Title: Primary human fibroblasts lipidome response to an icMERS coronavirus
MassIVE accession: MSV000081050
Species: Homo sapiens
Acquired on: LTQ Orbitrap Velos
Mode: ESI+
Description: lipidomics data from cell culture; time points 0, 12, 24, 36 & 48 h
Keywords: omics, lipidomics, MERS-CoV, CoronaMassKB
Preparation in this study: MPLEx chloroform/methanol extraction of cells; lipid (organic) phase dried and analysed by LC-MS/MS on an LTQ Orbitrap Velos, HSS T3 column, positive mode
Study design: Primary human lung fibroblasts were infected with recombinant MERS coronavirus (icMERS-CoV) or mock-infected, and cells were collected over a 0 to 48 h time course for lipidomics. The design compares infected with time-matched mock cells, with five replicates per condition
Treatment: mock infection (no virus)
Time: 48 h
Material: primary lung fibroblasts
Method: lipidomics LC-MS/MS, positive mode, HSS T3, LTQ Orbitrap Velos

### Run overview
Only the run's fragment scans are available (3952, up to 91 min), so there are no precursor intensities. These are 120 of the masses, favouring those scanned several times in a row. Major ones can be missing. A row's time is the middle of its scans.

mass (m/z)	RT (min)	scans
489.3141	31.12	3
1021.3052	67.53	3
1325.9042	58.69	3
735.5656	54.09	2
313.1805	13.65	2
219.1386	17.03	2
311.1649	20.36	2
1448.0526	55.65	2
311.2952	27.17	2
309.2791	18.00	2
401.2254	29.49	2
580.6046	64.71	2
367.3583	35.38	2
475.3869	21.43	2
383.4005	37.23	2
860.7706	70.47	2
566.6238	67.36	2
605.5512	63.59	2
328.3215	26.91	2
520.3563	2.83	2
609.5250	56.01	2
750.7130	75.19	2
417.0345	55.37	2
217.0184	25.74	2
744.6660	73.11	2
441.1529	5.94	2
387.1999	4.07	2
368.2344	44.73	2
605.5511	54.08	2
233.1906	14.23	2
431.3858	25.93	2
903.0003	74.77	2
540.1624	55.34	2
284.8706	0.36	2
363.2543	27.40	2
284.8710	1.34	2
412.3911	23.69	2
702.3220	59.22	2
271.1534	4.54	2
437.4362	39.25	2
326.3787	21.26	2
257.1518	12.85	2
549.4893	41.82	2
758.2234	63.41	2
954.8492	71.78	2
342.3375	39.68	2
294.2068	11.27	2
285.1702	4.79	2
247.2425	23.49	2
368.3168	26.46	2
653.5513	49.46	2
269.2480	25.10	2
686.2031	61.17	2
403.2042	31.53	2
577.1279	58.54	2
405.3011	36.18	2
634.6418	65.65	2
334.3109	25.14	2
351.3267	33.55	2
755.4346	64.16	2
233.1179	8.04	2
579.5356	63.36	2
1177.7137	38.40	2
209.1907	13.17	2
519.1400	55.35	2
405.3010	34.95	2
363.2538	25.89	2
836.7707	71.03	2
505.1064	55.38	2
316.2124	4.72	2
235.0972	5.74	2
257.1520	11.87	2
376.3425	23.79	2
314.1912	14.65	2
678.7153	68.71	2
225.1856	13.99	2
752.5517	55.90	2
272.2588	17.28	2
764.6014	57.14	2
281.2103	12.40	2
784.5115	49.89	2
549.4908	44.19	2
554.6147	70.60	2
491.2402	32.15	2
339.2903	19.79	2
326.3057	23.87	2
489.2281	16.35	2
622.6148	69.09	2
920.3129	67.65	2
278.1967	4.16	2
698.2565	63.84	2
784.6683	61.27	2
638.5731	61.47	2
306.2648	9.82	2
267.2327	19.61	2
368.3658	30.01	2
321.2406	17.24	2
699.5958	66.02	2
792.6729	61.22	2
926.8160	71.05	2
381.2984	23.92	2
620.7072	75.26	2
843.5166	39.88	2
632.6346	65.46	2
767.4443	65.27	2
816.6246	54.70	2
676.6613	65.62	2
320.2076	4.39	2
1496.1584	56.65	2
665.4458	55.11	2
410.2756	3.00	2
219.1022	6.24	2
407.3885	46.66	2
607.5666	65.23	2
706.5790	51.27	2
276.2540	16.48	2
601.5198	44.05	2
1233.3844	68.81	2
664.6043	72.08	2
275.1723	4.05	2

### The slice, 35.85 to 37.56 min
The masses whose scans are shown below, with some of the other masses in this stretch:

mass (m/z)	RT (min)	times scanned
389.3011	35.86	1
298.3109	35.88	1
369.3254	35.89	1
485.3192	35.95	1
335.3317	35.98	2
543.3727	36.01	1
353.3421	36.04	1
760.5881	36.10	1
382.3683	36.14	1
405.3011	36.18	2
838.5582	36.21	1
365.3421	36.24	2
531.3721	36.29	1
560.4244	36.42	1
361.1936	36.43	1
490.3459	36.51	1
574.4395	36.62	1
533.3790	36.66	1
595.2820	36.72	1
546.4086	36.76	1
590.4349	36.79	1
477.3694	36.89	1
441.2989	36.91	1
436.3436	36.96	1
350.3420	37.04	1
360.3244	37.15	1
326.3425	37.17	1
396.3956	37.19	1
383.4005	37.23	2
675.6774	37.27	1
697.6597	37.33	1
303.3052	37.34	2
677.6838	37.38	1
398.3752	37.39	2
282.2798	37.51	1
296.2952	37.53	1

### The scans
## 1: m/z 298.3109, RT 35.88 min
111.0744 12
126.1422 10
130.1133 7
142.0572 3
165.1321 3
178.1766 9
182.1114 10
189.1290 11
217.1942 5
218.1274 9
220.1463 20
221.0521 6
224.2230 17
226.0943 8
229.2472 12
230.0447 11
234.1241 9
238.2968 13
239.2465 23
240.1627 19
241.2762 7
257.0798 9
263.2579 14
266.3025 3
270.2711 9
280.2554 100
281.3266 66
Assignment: Best ion formula, uncertain: C19H40NO+. Some main peaks are unassigned, so the spectrum may be mixed.

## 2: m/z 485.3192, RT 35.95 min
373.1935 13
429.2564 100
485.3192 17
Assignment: Best ion formula, uncertain: C30H46O3P+. Class: Benzene and substituted derivatives.
Peak assignments: 373.1935 C22H30O3P+; 429.2564 C26H38O3P+; 485.3192 C30H46O3P+ precursor

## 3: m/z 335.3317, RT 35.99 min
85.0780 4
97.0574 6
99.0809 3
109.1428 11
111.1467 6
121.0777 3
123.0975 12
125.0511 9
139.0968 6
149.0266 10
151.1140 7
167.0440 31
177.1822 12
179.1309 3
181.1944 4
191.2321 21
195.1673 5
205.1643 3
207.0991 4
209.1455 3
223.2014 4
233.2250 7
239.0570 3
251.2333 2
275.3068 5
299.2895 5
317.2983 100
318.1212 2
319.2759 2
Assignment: The ion is C23H43O+. A better scan would help confirm this. Some main peaks are unassigned, so the spectrum may be mixed.

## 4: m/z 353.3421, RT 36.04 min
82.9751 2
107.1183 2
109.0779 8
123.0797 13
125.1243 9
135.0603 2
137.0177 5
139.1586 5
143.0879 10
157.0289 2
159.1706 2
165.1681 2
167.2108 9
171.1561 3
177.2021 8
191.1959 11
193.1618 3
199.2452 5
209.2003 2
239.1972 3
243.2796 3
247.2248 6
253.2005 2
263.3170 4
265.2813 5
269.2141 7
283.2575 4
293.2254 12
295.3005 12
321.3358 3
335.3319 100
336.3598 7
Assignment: Tentatively the lipid FA 23:1 (C23H44O2, [M+H]+).
Peak assignments: 123.0797 C8H11O+; 295.3005 C20H39O+; 335.3319 C23H43O+

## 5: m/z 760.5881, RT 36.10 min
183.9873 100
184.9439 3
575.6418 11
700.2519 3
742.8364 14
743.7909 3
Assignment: Best ion formula, uncertain: C42H83NO8P+.

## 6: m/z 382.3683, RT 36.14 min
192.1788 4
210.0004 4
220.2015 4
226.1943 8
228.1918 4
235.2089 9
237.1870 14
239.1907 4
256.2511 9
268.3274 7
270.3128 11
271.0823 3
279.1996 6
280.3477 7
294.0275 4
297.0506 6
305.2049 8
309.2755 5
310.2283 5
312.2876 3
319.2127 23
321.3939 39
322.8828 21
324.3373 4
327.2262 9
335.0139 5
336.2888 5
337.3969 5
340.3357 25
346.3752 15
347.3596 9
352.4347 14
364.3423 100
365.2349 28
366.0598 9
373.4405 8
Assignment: Best ion formula, uncertain: C24H48NO2+. Some main peaks are unassigned, so the spectrum may be mixed.

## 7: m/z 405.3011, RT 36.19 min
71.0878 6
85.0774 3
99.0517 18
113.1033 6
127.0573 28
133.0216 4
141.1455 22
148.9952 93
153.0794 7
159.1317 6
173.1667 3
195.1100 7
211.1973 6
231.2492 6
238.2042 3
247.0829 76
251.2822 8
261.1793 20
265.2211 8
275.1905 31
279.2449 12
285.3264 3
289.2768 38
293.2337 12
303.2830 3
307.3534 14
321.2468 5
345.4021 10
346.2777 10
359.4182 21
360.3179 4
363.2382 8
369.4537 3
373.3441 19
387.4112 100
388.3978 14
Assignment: Best ion formula, uncertain: C25H41O4+. A better scan would help confirm this. Some main peaks are unassigned, so the spectrum may be mixed.

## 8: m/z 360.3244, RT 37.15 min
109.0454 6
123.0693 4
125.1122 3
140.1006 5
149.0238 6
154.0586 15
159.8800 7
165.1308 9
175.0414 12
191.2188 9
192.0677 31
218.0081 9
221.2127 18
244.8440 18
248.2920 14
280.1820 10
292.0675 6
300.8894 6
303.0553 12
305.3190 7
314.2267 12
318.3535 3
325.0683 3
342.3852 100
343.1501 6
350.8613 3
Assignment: The ion is C22H43NNaO+. Another ion of the same compound would help confirm this.

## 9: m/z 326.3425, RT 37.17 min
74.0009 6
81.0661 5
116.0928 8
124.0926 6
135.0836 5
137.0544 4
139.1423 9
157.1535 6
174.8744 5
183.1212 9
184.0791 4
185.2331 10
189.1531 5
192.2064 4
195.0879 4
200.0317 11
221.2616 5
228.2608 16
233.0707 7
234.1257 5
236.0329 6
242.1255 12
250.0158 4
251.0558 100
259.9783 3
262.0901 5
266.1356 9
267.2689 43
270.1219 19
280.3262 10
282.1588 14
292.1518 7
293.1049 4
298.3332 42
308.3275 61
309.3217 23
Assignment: Best ion formula, uncertain: C21H44NO+. Some main peaks are unassigned, so the spectrum may be mixed.

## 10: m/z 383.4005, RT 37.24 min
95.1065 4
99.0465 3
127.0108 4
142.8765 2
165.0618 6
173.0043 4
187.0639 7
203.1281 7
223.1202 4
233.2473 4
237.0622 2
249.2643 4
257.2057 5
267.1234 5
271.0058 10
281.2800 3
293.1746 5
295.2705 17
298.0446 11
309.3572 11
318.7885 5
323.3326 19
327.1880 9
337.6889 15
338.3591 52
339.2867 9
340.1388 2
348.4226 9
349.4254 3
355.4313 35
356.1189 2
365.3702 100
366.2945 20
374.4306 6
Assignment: The ion is C24H51N2O+. A better scan would help confirm this. Some main peaks are unassigned, so the spectrum may be mixed.

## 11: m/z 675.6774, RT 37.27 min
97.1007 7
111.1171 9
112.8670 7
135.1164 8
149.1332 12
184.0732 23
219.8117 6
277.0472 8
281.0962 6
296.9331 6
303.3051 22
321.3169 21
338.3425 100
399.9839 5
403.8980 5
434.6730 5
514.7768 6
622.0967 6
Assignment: The ion is C44H87N2O2+.
Peak assignments: 97.1007 C7H13+; 111.1171 C8H15+; 135.1164 C10H15+; 149.1332 C11H17+; 303.3051 C22H39+; 321.3169 C22H41O+; 338.3425 C22H44NO+

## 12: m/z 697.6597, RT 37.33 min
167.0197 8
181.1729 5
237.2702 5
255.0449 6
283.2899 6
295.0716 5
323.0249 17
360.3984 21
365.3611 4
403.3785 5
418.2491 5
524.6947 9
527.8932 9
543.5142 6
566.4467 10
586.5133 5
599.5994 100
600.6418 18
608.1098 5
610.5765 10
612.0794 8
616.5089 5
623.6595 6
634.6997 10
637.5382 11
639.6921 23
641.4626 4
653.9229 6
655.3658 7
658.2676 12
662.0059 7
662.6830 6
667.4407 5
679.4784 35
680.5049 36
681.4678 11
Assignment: The ion is C44H86N2NaO2+. Another ion of the same compound would help confirm this. Some main peaks are unassigned, so the spectrum may be mixed.

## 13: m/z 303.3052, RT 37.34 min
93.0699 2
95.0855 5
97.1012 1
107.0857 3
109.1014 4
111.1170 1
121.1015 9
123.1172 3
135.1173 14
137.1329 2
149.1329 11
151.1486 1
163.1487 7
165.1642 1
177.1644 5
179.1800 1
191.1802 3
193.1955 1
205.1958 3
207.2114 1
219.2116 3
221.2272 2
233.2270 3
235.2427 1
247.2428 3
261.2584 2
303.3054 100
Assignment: The ion is C22H39+.
Peak assignments: 93.0699 C7H9+; 95.0855 C7H11+; 97.1012 C7H13+; 107.0857 C8H11+; 109.1014 C8H13+; 111.1170 C8H15+; 121.1015 C9H13+; 123.1172 C9H15+; 135.1173 C10H15+; 137.1329 C10H17+; 149.1329 C11H17+; 151.1486 C11H19+; 163.1487 C12H19+; 165.1642 C12H21+; 177.1644 C13H21+; 179.1800 C13H23+; 191.1802 C14H23+; 193.1955 C14H25+; 205.1958 C15H25+; 207.2114 C15H27+; 219.2116 C16H27+; 221.2272 C16H29+; 233.2270 C17H29+; 235.2427 C17H31+; 247.2428 C18H31+; 261.2584 C19H33+; 303.3054 C22H39+ precursor

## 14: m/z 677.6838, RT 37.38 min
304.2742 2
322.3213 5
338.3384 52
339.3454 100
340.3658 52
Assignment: Best ion formula, uncertain: C44H87N2O2+. What was isolated is the M+2 isotope of that ion.

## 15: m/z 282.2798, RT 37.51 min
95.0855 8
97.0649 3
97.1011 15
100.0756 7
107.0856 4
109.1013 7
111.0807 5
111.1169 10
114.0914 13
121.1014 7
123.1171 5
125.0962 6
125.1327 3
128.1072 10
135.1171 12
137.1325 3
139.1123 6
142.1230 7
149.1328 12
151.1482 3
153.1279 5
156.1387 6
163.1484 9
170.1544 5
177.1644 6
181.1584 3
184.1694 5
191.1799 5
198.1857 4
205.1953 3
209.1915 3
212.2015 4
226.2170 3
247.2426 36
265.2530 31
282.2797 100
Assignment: Tentatively the lipid FA 18:1 amide (C18H35NO, [M+H]+).
Peak assignments: 95.0855 C7H11+; 97.0649 C6H9O+; 97.1011 C7H13+; 100.0756 C5H10NO+; 107.0856 C8H11+; 109.1013 C8H13+; 111.0807 C7H11O+; 111.1169 C8H15+; 114.0914 C6H12NO+; 121.1014 C9H13+; 123.1171 C9H15+; 125.0962 C8H13O+; 125.1327 C9H17+; 128.1072 C7H14NO+; 135.1171 C10H15+; 137.1325 C10H17+; 139.1123 C9H15O+; 142.1230 C8H16NO+; 149.1328 C11H17+; 151.1482 C11H19+; 153.1279 C10H17O+; 156.1387 C9H18NO+; 170.1544 C10H20NO+; 181.1584 C12H21O+; 184.1694 C11H22NO+; 198.1857 C12H24NO+; 205.1953 C15H25+; 212.2015 C13H26NO+; 226.2170 C14H28NO+; 247.2426 C18H31+; 265.2530 C18H33O+; 282.2797 C18H36NO+ precursor

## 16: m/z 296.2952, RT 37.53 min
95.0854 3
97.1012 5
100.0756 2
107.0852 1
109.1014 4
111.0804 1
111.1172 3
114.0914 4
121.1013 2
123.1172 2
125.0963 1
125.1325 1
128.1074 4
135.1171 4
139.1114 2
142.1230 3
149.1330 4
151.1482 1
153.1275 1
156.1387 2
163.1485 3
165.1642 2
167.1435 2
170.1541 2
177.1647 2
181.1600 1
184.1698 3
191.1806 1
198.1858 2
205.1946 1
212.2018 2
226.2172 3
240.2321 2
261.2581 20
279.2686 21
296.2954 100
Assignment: The ion is C19H38NO+.
Peak assignments: 95.0854 C7H11+; 97.1012 C7H13+; 100.0756 C5H10NO+; 107.0852 C8H11+; 109.1014 C8H13+; 111.0804 C7H11O+; 111.1172 C8H15+; 114.0914 C6H12NO+; 121.1013 C9H13+; 123.1172 C9H15+; 125.0963 C8H13O+; 125.1325 C9H17+; 128.1074 C7H14NO+; 135.1171 C10H15+; 139.1114 C9H15O+; 142.1230 C8H16NO+; 149.1330 C11H17+; 151.1482 C11H19+; 153.1275 C10H17O+; 156.1387 C9H18NO+; 165.1642 C12H21+; 167.1435 C11H19O+; 170.1541 C10H20NO+; 181.1600 C12H21O+; 184.1698 C11H22NO+; 198.1858 C12H24NO+; 212.2018 C13H26NO+; 226.2172 C14H28NO+; 240.2321 C15H30NO+; 261.2581 C19H33+; 279.2686 C19H35O+; 296.2954 C19H38NO+ precursor

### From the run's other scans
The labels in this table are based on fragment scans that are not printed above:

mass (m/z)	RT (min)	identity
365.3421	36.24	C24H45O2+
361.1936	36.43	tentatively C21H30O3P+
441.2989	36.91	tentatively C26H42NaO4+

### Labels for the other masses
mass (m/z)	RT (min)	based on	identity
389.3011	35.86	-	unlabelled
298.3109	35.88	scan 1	tentatively C19H40NO+ (the spectrum may be mixed)
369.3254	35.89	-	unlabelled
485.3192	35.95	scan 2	tentatively C30H46O3P+
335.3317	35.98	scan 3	probably C23H43O+ (the spectrum may be mixed)
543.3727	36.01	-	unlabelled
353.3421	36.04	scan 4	tentatively FA 23:1, C23H44O2 [M+H]+
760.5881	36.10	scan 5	tentatively C42H83NO8P+
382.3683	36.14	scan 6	tentatively C24H48NO2+ (the spectrum may be mixed)
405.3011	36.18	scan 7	tentatively C25H41O4+ (the spectrum may be mixed)
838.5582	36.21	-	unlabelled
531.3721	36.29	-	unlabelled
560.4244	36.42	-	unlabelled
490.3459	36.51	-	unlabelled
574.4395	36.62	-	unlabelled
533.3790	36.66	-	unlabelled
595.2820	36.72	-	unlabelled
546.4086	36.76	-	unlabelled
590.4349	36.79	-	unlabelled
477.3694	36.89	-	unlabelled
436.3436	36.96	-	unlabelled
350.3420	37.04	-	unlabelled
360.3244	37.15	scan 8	probably C22H43NNaO+
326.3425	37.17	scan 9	tentatively C21H44NO+ (the spectrum may be mixed)
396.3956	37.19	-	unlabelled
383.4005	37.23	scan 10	probably C24H51N2O+ (the spectrum may be mixed)
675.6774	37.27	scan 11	C44H87N2O2+
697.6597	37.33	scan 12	probably C44H86N2NaO2+ (the spectrum may be mixed)
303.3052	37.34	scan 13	C22H39+
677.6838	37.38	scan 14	perhaps an isotope peak of C44H87N2O2+
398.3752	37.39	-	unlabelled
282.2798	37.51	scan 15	tentatively FA 18:1 amide, C18H35NO [M+H]+, usually a lab contaminant
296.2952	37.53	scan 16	C19H38NO+